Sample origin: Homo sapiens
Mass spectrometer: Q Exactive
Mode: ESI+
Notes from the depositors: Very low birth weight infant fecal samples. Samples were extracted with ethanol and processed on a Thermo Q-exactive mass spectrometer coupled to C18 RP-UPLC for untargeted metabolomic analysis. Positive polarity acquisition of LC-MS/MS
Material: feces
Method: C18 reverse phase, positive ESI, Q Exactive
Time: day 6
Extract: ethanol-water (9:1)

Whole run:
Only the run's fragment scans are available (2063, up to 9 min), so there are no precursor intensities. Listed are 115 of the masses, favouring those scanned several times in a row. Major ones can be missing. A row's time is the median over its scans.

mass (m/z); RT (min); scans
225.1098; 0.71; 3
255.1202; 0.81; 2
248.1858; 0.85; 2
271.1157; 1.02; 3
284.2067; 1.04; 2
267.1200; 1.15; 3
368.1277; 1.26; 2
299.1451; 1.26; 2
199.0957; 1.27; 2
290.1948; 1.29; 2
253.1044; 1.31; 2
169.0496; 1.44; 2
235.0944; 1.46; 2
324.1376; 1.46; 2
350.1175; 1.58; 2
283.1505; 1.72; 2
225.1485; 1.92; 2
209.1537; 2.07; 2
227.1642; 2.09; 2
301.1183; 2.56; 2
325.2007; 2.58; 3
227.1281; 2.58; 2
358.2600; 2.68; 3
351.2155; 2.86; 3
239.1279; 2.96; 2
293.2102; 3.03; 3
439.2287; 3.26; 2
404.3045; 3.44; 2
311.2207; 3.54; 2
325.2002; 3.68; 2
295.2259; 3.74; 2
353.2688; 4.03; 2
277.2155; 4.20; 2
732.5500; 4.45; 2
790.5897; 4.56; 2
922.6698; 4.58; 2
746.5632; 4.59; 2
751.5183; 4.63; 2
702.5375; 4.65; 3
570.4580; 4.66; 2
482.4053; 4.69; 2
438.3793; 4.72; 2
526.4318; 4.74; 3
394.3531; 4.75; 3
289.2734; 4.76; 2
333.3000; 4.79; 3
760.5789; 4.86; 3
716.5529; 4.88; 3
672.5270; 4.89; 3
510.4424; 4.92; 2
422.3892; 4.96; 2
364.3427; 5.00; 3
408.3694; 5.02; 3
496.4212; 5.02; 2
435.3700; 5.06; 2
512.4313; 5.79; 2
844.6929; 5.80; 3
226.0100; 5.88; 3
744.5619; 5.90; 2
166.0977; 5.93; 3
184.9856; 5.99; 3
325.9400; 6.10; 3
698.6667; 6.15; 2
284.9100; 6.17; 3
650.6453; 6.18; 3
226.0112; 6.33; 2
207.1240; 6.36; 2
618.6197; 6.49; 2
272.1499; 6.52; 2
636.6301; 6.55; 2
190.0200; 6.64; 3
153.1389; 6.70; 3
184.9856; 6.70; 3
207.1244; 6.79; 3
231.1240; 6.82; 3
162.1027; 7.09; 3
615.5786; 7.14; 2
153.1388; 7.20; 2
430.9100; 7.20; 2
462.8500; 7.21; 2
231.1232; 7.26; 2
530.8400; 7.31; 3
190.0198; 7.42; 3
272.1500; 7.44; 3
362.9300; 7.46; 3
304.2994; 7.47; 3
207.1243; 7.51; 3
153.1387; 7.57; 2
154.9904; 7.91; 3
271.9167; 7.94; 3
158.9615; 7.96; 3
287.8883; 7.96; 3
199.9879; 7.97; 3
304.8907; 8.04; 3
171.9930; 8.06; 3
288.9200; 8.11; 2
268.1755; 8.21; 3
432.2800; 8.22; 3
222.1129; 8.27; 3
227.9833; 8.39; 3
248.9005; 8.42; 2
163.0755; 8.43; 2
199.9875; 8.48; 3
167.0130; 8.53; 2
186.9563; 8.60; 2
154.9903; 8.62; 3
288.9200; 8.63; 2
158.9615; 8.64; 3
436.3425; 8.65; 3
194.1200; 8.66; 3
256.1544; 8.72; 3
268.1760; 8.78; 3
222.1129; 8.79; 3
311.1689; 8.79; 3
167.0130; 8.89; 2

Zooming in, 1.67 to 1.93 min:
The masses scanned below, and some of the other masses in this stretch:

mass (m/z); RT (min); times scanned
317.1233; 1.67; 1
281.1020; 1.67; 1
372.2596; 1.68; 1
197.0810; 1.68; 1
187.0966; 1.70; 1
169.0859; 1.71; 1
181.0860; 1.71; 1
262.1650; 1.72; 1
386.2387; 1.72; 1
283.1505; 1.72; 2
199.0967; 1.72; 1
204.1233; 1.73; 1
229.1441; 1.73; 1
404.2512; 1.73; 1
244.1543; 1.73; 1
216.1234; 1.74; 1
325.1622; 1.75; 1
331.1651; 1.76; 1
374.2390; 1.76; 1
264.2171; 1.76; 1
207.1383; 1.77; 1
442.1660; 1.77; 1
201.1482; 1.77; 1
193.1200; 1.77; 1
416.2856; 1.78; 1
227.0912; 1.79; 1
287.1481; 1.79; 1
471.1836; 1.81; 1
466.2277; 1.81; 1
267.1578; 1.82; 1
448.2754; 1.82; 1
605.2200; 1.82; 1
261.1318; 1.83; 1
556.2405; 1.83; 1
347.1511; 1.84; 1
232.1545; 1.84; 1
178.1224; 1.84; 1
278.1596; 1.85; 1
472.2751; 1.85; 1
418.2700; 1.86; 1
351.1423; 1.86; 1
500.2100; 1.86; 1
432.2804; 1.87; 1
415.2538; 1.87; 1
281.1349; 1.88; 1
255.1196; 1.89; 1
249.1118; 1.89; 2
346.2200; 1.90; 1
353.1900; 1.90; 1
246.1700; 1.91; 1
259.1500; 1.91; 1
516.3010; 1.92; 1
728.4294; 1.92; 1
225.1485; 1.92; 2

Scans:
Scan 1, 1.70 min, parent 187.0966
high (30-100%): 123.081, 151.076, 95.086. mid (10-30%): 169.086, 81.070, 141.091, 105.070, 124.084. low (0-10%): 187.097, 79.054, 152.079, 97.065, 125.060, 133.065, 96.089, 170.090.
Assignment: Composition C9H15O4+; not identified further.
Annotated peaks:
- 79.054 = C6H7+
- 81.070 = C6H9+
- 95.086 = C7H11+ (loss of C2H4O4)
- 105.070 = C8H9+
- 123.081 = C8H11O+ (loss of CH2O2 + H2O)
- 141.091 = C8H13O2+ (loss of CH2O2)
- 151.076 = C9H11O2+ (loss of 2 H2O)
- 169.086 = C9H13O3+ (loss of H2O)
- 187.097 = precursor

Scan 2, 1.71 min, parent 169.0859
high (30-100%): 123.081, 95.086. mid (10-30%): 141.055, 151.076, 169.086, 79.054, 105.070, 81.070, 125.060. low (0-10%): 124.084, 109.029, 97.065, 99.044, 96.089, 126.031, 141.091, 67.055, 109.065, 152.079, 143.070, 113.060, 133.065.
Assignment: Level 3: related to the [M+H]+ ion of Terrein, CCCC1CC(=O)C(=O)C1=O, with +CH2 (+14.0157 Da). Ion C9H13O3+, neutral C9H12O3. The link is tentative.
Annotated peaks:
- 67.055 = C5H7+
- 79.054 = C6H7+ (loss of C3H6O3)
- 81.070 = C6H9+ (loss of C3H4O3)
- 95.086 = C7H11+ (loss of C2H2O3)
- 97.065 = C6H9O+ (loss of C3H4O2)
- 99.044 = C5H7O2+ (loss of C4H6O)
- 105.070 = C8H9+ (loss of CH2O2 + H2O)
- 109.029 = C6H5O2+ (loss of C3H8O)
- 109.065 = C7H9O+ (loss of C2H4O2)
- 123.081 = C8H11O+ (loss of CH2O2)
- 125.060 = C7H9O2+ (loss of C2H4O)
- 133.065 = C9H9O+ (loss of 2 H2O)
- 141.091 = C8H13O2+ (loss of CO)
- 151.076 = C9H11O2+ (loss of H2O)
- 169.086 = precursor

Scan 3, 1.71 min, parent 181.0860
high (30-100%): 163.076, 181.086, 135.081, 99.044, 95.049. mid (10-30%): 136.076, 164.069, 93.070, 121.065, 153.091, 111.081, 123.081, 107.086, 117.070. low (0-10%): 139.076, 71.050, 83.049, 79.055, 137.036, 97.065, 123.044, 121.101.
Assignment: Composition C10H13O3+; not identified further.
Annotated peaks:
- 71.050 = C4H7O+
- 79.055 = C6H7+
- 83.049 = C5H7O+ (loss of C5H6O2)
- 93.070 = C7H9+ (loss of C3H4O3)
- 95.049 = C6H7O+ (loss of C4H6O2)
- 97.065 = C6H9O+ (loss of C4H4O2)
- 99.044 = C5H7O2+ (loss of C5H6O)
- 107.086 = C8H11+ (loss of C2H2O3)
- 111.081 = C7H11O+ (loss of C3H2O2)
- 117.070 = C9H9+ (loss of CH2O2 + H2O)
- 121.065 = C8H9O+ (loss of C2H4O2)
- 123.044 = C7H7O2+ (loss of C3H6O)
- 123.081 = C8H11O+ (loss of C2H2O2)
- 135.081 = C9H11O+ (loss of CH2O2)
- 139.076 = C8H11O2+ (loss of C2H2O)
- 153.091 = C9H13O2+ (loss of CO)
- 163.076 = C10H11O2+ (loss of H2O)
- 181.086 = precursor

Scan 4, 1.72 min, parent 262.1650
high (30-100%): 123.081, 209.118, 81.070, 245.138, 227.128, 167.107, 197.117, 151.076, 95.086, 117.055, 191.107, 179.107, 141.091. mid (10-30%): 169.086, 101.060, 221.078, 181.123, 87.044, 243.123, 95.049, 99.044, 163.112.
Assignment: Composition C12H24NO5+; not identified further.
Annotated peaks:
- 81.070 = C6H9+
- 87.044 = C4H7O2+
- 95.049 = C6H7O+
- 95.086 = C7H11+
- 99.044 = C5H7O2+
- 101.060 = C5H9O2+
- 117.055 = C5H9O3+
- 123.081 = C8H11O+
- 141.091 = C8H13O2+
- 151.076 = C9H11O2+
- 163.112 = C11H15O+
- 167.107 = C10H15O2+
- 169.086 = C9H13O3+
- 179.107 = C11H15O2+
- 181.123 = C11H17O2+
- 191.107 = C12H15O2+
- 197.117 = C11H17O3+
- 209.118 = C12H17O3+ (loss of 2 H2O + NH3)
- 227.128 = C12H19O4+ (loss of H2O + NH3)
- 245.138 = C12H21O5+ (loss of NH3)

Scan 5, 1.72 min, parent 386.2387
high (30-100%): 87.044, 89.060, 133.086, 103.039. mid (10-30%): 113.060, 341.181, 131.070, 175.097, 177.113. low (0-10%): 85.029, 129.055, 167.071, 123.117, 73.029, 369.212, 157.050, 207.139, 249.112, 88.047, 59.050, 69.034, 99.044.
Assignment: C16H36NO9+; most likely C16H32O9 as [M+NH4]+. No structure assigned.
Ranked candidates for C16H32O9 [M+NH4]+:
- 0.11 CCOC(=O)COCCOCCOCCOCCOCCOCCO
- 0.03 OCCOCCOCCOC=COCCOCCOCCOCCO (in silico)
- 0.86 something else
Annotated peaks:
- 73.029 = C3H5O2+
- 85.029 = C4H5O2+
- 87.044 = C4H7O2+
- 89.060 = C4H9O2+
- 103.039 = C4H7O3+
- 113.060 = C6H9O2+
- 123.117 = C9H15+
- 129.055 = C6H9O3+
- 131.070 = C6H11O3+
- 133.086 = C6H13O3+
- 167.071 = C9H11O3+
- 175.097 = C8H15O4+
- 177.113 = C8H17O4+
- 341.181 = C14H29O9+ (loss of C2H7N)
- 369.212 = C16H33O9+ (loss of NH3)

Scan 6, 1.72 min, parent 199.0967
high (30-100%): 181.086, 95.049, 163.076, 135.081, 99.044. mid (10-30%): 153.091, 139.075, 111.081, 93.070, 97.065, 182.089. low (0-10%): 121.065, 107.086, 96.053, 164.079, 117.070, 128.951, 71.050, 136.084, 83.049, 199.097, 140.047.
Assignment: Composition C10H15O4+; not identified further.
Annotated peaks:
- 71.050 = C4H7O+
- 93.070 = C7H9+
- 95.049 = C6H7O+
- 97.065 = C6H9O+
- 99.044 = C5H7O2+
- 107.086 = C8H11+ (loss of C2H4O4)
- 111.081 = C7H11O+ (loss of C3H4O3)
- 117.070 = C9H9+
- 121.065 = C8H9O+ (loss of C2H6O3)
- 135.081 = C9H11O+ (loss of CH2O2 + H2O)
- 139.075 = C8H11O2+ (loss of C2H4O2)
- 153.091 = C9H13O2+ (loss of CH2O2)
- 163.076 = C10H11O2+ (loss of 2 H2O)
- 181.086 = C10H13O3+ (loss of H2O)
- 199.097 = precursor

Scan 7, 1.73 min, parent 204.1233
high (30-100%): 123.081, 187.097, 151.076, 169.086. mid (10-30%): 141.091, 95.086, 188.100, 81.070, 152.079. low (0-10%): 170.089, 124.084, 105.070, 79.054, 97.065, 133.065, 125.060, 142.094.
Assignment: Composition C9H18NO4+; not identified further.
Annotated peaks:
- 79.054 = C6H7+
- 81.070 = C6H9+
- 95.086 = C7H11+
- 105.070 = C8H9+
- 123.081 = C8H11O+
- 141.091 = C8H13O2+ (loss of CH5NO2)
- 151.076 = C9H11O2+ (loss of 2 H2O + NH3)
- 169.086 = C9H13O3+ (loss of H2O + NH3)
- 187.097 = C9H15O4+ (loss of NH3)

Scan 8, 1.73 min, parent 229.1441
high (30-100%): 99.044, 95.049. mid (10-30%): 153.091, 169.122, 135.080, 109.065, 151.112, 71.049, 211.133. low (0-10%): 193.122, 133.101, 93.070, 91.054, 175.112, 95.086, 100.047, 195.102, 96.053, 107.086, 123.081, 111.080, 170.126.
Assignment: C12H21O4+; most likely C12H20O4 as [M+H]+. No structure assigned.
Annotated peaks:
- 71.049 = C4H7O+
- 91.054 = C7H7+
- 93.070 = C7H9+
- 95.049 = C6H7O+
- 95.086 = C7H11+
- 99.044 = C5H7O2+
- 107.086 = C8H11+
- 109.065 = C7H9O+
- 111.080 = C7H11O+
- 123.081 = C8H11O+
- 133.101 = C10H13+
- 135.080 = C9H11O+
- 151.112 = C10H15O+ (loss of C2H6O3)
- 153.091 = C9H13O2+ (loss of C3H8O2)
- 169.122 = C10H17O2+ (loss of C2H4O2)
- 175.112 = C12H15O+ (loss of 3 H2O)
- 193.122 = C12H17O2+ (loss of 2 H2O)
- 195.102 = C11H15O3+
- 211.133 = C12H19O3+ (loss of H2O)

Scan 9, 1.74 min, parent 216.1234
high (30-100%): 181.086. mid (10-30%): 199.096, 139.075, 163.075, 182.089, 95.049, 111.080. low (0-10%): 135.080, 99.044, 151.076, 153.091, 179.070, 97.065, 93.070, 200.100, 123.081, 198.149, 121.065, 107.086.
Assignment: C10H18NO4+; most likely C10H14O4 as [M+NH4]+. No structure assigned.
Ranked candidates for C10H14O4 [M+NH4]+:
- 0.15 1-(2-methyl-5-oxooxolan-2-yl)pentane-1,4-dione, CC(=O)CCC(=O)C1(C)CCC(=O)O1
- 0.03 5-methyl-5-[(5-oxooxolan-2-yl)methyl]oxolan-2-one, CC1(CC2CCC(=O)O2)CCC(=O)O1
- 0.82 something else
Annotated peaks:
- 95.049 = C6H7O+
- 99.044 = C5H7O2+
- 111.080 = C7H11O+
- 135.080 = C9H11O+
- 139.075 = C8H11O2+ (loss of C2H7NO2)
- 151.076 = C9H11O2+
- 153.091 = C9H13O2+ (loss of CH5NO2)
- 163.075 = C10H11O2+ (loss of 2 H2O + NH3)
- 181.086 = C10H13O3+ (loss of H2O + NH3)
- 199.096 = C10H15O4+ (loss of NH3)

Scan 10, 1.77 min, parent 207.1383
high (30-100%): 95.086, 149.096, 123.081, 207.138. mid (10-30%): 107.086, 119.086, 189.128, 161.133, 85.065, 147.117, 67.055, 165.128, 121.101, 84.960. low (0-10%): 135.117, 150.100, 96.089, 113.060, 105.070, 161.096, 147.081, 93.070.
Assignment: Composition C13H19O2+; not identified further.
Annotated peaks:
- 67.055 = C5H7+
- 85.065 = C5H9O+
- 93.070 = C7H9+
- 95.086 = C7H11+
- 105.070 = C8H9+
- 107.086 = C8H11+
- 113.060 = C6H9O2+ (loss of C7H10)
- 119.086 = C9H11+ (loss of C4H8O2)
- 121.101 = C9H13+ (loss of C4H6O2)
- 123.081 = C8H11O+ (loss of C5H8O)
- 135.117 = C10H15+ (loss of C3H4O2)
- 147.081 = C10H11O+ (loss of C3H8O)
- 147.117 = C11H15+ (loss of C2H4O2)
- 149.096 = C10H13O+ (loss of C3H6O)
- 161.096 = C11H13O+ (loss of C2H6O)
- 161.133 = C12H17+ (loss of CH2O2)
- 165.128 = C11H17O+ (loss of C2H2O)
- 189.128 = C13H17O+ (loss of H2O)
- 207.138 = precursor

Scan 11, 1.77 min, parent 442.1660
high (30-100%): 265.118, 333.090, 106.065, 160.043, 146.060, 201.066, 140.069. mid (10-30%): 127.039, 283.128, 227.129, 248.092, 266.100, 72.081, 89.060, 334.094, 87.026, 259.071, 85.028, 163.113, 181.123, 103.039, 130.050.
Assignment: C19H28N3O7S+; most likely C19H27N3O7S as [M+H]+. No structure assigned.
Ranked candidates for C19H27N3O7S [M+H]+:
- 0.17 CC1(C)SC(C(NC(=O)C(N)c2ccccc2)C(=O)OCC(O)CO)NC1C(=O)O (in silico)
- 0.03 CC1(C)SC(C(NC(=O)C(N)c2ccccc2)C(=O)O)NC1C(=O)OCC(O)CO (in silico)
- 0.80 something else
Annotated peaks:
- 72.081 = C4H10N+
- 85.028 = C4H5O2+
- 87.026 = C4H7S+
- 89.060 = C4H9O2+
- 103.039 = C4H7O3+
- 106.065 = C7H8N+
- 127.039 = C6H7O3+
- 130.050 = C5H8NO3+
- 146.060 = C9H8NO+
- 160.043 = C6H10NO2S+
- 163.113 = C11H15O+
- 181.123 = C11H17O2+
- 201.066 = C11H9N2O2+
- 227.129 = C12H19O4+
- 248.092 = C13H14NO4+
- 259.071 = C13H11N2O4+
- 265.118 = C13H17N2O4+
- 333.090 = C16H17N2O4S+

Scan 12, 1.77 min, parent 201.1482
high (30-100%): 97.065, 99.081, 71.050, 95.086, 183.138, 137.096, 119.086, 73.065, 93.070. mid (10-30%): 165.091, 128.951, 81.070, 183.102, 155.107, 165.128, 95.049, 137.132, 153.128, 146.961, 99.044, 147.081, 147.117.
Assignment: Composition C11H21O3+; not identified further.
Annotated peaks:
- 71.050 = C4H7O+
- 73.065 = C4H9O+
- 81.070 = C6H9+
- 93.070 = C7H9+
- 95.049 = C6H7O+
- 95.086 = C7H11+
- 97.065 = C6H9O+
- 99.044 = C5H7O2+
- 99.081 = C6H11O+
- 119.086 = C9H11+
- 137.096 = C9H13O+
- 137.132 = C10H17+ (loss of CH2O2 + H2O)
- 147.117 = C11H15+ (loss of 3 H2O)
- 153.128 = C10H17O+ (loss of CH4O2)
- 155.107 = C9H15O2+ (loss of C2H6O)
- 165.128 = C11H17O+ (loss of 2 H2O)
- 183.138 = C11H19O2+ (loss of H2O)

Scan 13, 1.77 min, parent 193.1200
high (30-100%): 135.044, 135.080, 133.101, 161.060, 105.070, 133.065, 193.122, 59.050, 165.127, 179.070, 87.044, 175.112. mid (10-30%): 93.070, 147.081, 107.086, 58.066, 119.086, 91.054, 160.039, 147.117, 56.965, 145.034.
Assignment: Composition C12H17O2+; not identified further.
Annotated peaks:
- 59.050 = C3H7O+
- 87.044 = C4H7O2+
- 91.054 = C7H7+
- 93.070 = C7H9+
- 105.070 = C8H9+ (loss of C4H8O2)
- 107.086 = C8H11+ (loss of C4H6O2)
- 119.086 = C9H11+ (loss of C3H6O2)
- 133.065 = C9H9O+ (loss of C3H8O)
- 133.101 = C10H13+ (loss of C2H4O2)
- 135.044 = C8H7O2+ (loss of C4H10)
- 135.080 = C9H11O+ (loss of C3H6O)
- 147.081 = C10H11O+ (loss of C2H6O)
- 147.117 = C11H15+ (loss of CH2O2)
- 165.127 = C11H17O+ (loss of CO)
- 175.112 = C12H15O+ (loss of H2O)
- 193.122 = precursor

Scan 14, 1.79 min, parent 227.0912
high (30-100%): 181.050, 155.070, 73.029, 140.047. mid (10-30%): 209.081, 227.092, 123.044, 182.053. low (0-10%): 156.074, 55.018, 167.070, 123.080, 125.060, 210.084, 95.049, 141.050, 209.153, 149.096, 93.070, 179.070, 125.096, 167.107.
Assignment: C11H15O5+; most likely C11H14O5 as [M+H]+. No structure assigned. Class: Organooxygen compounds.
Ranked candidates for C11H14O5 [M+H]+:
- 0.44 COc1cc(C(=O)CCO)cc(OC)c1O
- 0.03 COc1cc(C(=O)CCO)cc(CO)c1O
- 0.53 something else
Annotated peaks:
- 55.018 = C3H3O+
- 73.029 = C3H5O2+
- 95.049 = C6H7O+
- 123.044 = C7H7O2+
- 123.080 = C8H11O+
- 125.060 = C7H9O2+
- 140.047 = C7H8O3+•
- 155.070 = C8H11O3+ (loss of C3H4O2)
- 167.070 = C9H11O3+ (loss of C2H4O2)
- 181.050 = C9H9O4+ (loss of C2H6O)
- 209.081 = C11H13O4+ (loss of H2O)
- 227.092 = precursor

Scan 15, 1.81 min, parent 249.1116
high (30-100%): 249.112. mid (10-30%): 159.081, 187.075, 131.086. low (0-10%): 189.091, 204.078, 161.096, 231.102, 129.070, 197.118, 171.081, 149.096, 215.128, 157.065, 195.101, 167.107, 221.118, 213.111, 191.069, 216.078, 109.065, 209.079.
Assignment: Composition C14H17O4+; not identified further.
Annotated peaks:
- 109.065 = C7H9O+
- 129.070 = C10H9+
- 131.086 = C10H11+
- 149.096 = C10H13O+
- 157.065 = C11H9O+ (loss of C3H8O3)
- 159.081 = C11H11O+ (loss of C3H6O3)
- 161.096 = C11H13O+ (loss of C3H4O3)
- 167.107 = C10H15O2+ (loss of C4H2O2)
- 171.081 = C12H11O+ (loss of C2H6O3)
- 187.075 = C12H11O2+ (loss of C2H6O2)
- 189.091 = C12H13O2+ (loss of C2H4O2)
- 195.101 = C11H15O3+ (loss of C3H2O)
- 204.078 = C12H12O3+•
- 216.078 = C13H12O3+•
- 221.118 = C13H17O3+ (loss of CO)
- 231.102 = C14H15O3+ (loss of H2O)
- 249.112 = precursor

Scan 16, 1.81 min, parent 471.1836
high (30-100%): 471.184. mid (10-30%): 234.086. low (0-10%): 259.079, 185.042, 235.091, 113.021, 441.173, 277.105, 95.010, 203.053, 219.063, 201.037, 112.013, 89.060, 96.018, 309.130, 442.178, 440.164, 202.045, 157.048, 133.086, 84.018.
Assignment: C20H32NaO11+; most likely C20H32O11 as [M+Na]+. No structure assigned. Class: Benzene and substituted derivatives.
Ranked candidates for C20H32O11 [M+Na]+:
- 0.19 COc1cc(CCCO)cc(OC)c1OC(CO)COC1OC(CO)C(O)C(O)C1O (in silico)
- 0.13 COc1cc(OC(CO)COC2OC(CO)C(O)C(O)C2O)c(OC)cc1CCCO
- 0.68 something else
Annotated peaks:
- 89.060 = C4H9O2+
- 95.010 = C3H4NaO2+
- 113.021 = C3H6NaO3+
- 157.048 = C5H10NaO4+
- 185.042 = C6H10NaO5+
- 201.037 = C6H10NaO6+
- 203.053 = C6H12NaO6+
- 219.063 = C10H12NaO4+
- 234.086 = C11H15NaO4+•
- 259.079 = C9H16NaO7+
- 277.105 = C13H18NaO5+
- 309.130 = C14H22NaO6+
- 441.173 = C19H30NaO10+ (loss of CH2O)
- 471.184 = precursor

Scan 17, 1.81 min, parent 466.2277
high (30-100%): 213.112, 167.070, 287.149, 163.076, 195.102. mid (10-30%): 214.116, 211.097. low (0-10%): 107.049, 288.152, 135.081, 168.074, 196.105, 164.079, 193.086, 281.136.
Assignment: Elutes with scan 16, and the two masses fit one molecule, C20H32O11, as [M+Na]+ there and [M+NH4]+ here. That would make the ion C20H36NO11+.
Ranked candidates for C20H32O11 [M+NH4]+:
- 0.14 COc1cc(CCCO)cc(OC)c1OC(CO)COC1OC(CO)C(O)C(O)C1O (in silico)
- 0.06 COc1cc(OC(CO)COC2OC(CO)C(O)C(O)C2O)c(OC)cc1CCCO
- 0.80 something else
Annotated peaks:
- 107.049 = C7H7O+
- 135.081 = C9H11O+
- 163.076 = C10H11O2+
- 167.070 = C9H11O3+
- 195.102 = C11H15O3+
- 211.097 = C11H15O4+
- 213.112 = C11H17O4+
- 287.149 = C14H23O6+

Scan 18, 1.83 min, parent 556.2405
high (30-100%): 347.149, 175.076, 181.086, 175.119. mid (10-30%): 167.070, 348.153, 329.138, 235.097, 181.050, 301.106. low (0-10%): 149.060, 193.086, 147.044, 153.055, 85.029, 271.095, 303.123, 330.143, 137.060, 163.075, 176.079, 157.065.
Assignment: C26H38NO12+; most likely C26H34O12 as [M+NH4]+. No structure assigned. Class: 2-arylbenzofuran flavonoids.
Annotated peaks:
- 85.029 = C4H5O2+
- 147.044 = C9H7O2+
- 149.060 = C9H9O2+
- 153.055 = C8H9O3+
- 167.070 = C9H11O3+
- 175.076 = C11H11O2+
- 181.050 = C9H9O4+
- 181.086 = C10H13O3+
- 193.086 = C11H13O3+
- 235.097 = C13H15O4+
- 271.095 = C16H15O4+
- 301.106 = C17H17O5+
- 303.123 = C17H19O5+
- 329.138 = C19H21O5+
- 347.149 = C19H23O6+

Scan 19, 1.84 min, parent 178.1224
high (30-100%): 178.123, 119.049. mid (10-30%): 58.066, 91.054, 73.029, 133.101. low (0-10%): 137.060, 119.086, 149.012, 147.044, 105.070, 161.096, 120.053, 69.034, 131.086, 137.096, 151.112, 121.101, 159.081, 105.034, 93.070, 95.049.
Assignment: Composition C11H16NO+; not identified further.
Ranked candidates for C11H16NO [M]+:
- 0.16 (2-formylphenyl)methyl-trimethylazanium, C[N+](C)(C)Cc1ccccc1C=O
- 0.09 trimethyl(phenacyl)azanium, C[N+](C)(C)CC(=O)c1ccccc1
- 0.06 (3-formylphenyl)methyl-trimethylazanium, C[N+](C)(C)Cc1cccc(C=O)c1
- 0.69 something else
Annotated peaks:
- 58.066 = C3H8N+
- 69.034 = C4H5O+
- 91.054 = C7H7+ (loss of C4H9NO)
- 93.070 = C7H9+ (loss of C4H7NO)
- 95.049 = C6H7O+ (loss of C5H9N)
- 105.034 = C7H5O+ (loss of C4H11N)
- 105.070 = C8H9+ (loss of C3H7NO)
- 119.049 = C8H7O+ (loss of C3H9N)
- 119.086 = C9H11+ (loss of C2H5NO)
- 121.101 = C9H13+ (loss of C2H3NO)
- 131.086 = C10H11+ (loss of CH5NO)
- 133.101 = C10H13+ (loss of CH3NO)
- 137.096 = C9H13O+ (loss of C2H3N)
- 151.112 = C10H15O+ (loss of HCN)
- 161.096 = C11H13O+ (loss of NH3)
- 178.123 = precursor

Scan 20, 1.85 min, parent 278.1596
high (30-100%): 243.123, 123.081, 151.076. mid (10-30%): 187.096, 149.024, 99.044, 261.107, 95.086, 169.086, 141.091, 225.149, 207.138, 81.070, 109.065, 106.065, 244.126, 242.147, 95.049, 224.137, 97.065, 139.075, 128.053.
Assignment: C12H24NO6+; most likely C12H20O6 as [M+NH4]+. No structure assigned.
Annotated peaks:
- 81.070 = C6H9+
- 95.049 = C6H7O+
- 95.086 = C7H11+
- 97.065 = C6H9O+
- 99.044 = C5H7O2+
- 109.065 = C7H9O+
- 123.081 = C8H11O+
- 139.075 = C8H11O2+
- 141.091 = C8H13O2+
- 149.024 = C8H5O3+
- 151.076 = C9H11O2+
- 169.086 = C9H13O3+
- 187.096 = C9H15O4+ (loss of C3H9NO2)
- 243.123 = C12H19O5+ (loss of H2O + NH3)

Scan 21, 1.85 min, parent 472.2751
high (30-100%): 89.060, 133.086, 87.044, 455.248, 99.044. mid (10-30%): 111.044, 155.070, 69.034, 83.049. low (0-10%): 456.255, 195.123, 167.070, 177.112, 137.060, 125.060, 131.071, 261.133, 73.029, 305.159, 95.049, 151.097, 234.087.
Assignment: C20H42NO11+; most likely C20H38O11 as [M+NH4]+. No structure assigned.
Ranked candidates for C20H38O11 [M+NH4]+:
- 0.12 OCCOCCOCCOCCOC1COC2C(OCCOCCOCCO)COC12 (in silico)
- 0.03 OCCOCCOCCOCCOC=COC=COCCOCCOCCOCCO (in silico)
- 0.85 something else
Annotated peaks:
- 69.034 = C4H5O+
- 73.029 = C3H5O2+
- 83.049 = C5H7O+
- 87.044 = C4H7O2+
- 89.060 = C4H9O2+
- 95.049 = C6H7O+
- 99.044 = C5H7O2+
- 111.044 = C6H7O2+
- 125.060 = C7H9O2+
- 131.071 = C6H11O3+
- 133.086 = C6H13O3+
- 137.060 = C8H9O2+
- 151.097 = C6H15O4+
- 155.070 = C8H11O3+
- 167.070 = C9H11O3+
- 177.112 = C8H17O4+
- 195.123 = C8H19O5+
- 455.248 = C20H39O11+ (loss of NH3)

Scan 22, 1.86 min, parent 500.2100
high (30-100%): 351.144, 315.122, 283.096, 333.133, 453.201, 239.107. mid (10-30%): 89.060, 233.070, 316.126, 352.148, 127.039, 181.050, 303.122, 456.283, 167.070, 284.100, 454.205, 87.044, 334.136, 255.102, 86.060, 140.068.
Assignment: Composition C23H34NO11+; not identified further.
Annotated peaks:
- 87.044 = C4H7O2+
- 89.060 = C4H9O2+
- 127.039 = C6H7O3+
- 167.070 = C9H11O3+
- 181.050 = C9H9O4+
- 233.070 = C12H11NO4+•
- 239.107 = C16H15O2+
- 255.102 = C16H15O3+
- 303.122 = C17H19O5+
- 333.133 = C18H21O6+
- 351.144 = C18H23O7+
- 453.201 = C22H31NO9+•

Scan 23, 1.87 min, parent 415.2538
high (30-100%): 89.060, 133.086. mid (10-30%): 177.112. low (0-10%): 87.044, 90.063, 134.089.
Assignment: C18H38O10, [M+H]+: Nonaethylene glycol or an isomer (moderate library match). OCCOCCOCCOCCOCCOCCOCCOCCOCCO.
Annotated peaks:
- 87.044 = C4H7O2+
- 89.060 = C4H9O2+
- 133.086 = C6H13O3+
- 177.112 = C8H17O4+

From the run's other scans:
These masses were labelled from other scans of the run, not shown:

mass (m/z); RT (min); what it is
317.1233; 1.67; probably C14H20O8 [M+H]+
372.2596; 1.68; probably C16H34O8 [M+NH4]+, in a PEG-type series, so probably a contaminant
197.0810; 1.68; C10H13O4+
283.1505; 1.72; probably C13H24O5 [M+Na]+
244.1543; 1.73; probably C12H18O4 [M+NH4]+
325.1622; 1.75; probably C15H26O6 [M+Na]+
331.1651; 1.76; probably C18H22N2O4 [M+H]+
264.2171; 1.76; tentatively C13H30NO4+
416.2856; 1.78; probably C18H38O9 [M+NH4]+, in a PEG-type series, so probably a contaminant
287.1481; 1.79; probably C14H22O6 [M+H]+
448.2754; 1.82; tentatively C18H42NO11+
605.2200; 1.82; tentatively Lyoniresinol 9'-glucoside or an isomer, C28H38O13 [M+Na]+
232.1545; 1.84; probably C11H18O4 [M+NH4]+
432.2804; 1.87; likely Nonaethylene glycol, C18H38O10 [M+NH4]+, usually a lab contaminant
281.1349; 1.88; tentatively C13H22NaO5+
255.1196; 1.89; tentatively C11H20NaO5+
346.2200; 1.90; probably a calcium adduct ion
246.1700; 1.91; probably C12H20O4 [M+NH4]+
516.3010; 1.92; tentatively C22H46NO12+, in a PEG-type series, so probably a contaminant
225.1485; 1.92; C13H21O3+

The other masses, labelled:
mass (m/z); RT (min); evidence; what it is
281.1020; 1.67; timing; probably [M+H-2H2O]+ of the molecule that gives 317.1233 (C14H20O8)
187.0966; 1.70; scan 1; C9H15O4+
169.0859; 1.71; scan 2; probably C9H12O3 [M+H]+
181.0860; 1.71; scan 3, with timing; probably [M+H-H2O]+ of the molecule that gives 216.1234 (C10H14O4)
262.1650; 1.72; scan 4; C12H24NO5+
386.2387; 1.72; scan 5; probably C16H32O9 [M+NH4]+
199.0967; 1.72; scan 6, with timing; probably [M+H]+ of the molecule that gives 216.1234 (C10H14O4)
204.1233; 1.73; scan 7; C9H18NO4+
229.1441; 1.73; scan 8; probably C12H20O4 [M+H]+
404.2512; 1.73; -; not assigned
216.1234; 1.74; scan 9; probably C10H14O4 [M+NH4]+
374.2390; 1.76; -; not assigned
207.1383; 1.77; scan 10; C13H19O2+
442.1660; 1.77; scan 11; probably C19H27N3O7S [M+H]+
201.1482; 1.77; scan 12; C11H21O3+
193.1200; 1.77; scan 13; C12H17O2+
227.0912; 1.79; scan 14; probably C11H14O5 [M+H]+
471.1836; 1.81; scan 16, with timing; probably [M+Na]+ of the molecule that gives 466.2277 (C20H32O11)
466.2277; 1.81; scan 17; probably C20H32O11 [M+NH4]+
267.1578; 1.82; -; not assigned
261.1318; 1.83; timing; probably [M+H]+ of the molecule that gives 278.1596 (C12H20O6)
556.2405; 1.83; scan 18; probably C26H34O12 [M+NH4]+
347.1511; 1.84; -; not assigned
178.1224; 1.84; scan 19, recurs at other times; C11H16NO+ (perhaps background, or a peak's tail)
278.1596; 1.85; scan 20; probably C12H20O6 [M+NH4]+
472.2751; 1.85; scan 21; probably C20H38O11 [M+NH4]+, in a PEG-type series, so probably a contaminant
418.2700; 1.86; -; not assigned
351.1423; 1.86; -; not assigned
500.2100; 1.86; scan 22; C23H34NO11+
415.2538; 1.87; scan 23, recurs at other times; tentatively Nonaethylene glycol or an isomer, C18H38O10 [M+H]+, usually a lab contaminant (perhaps background, or a peak's tail)
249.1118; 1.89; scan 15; C14H17O4+
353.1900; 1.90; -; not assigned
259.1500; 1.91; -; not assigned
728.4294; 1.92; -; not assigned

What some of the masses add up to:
- At 1.67 min, 2 masses probably come from one molecule, C14H20O8: 317.1233 [M+H]+ and 281.1020 [M+H-2H2O]+.
- At 1.74 min, 3 masses probably come from one molecule, C10H14O4: 216.1234 [M+NH4]+, 199.0967 [M+H]+ and 181.0860 [M+H-H2O]+.
- At 1.81 min, 2 masses probably come from one molecule, C20H32O11: 466.2277 [M+NH4]+ and 471.1836 [M+Na]+.
- At 1.85 min, 2 masses probably come from one molecule, C12H20O6: 278.1596 [M+NH4]+ and 261.1318 [M+H]+.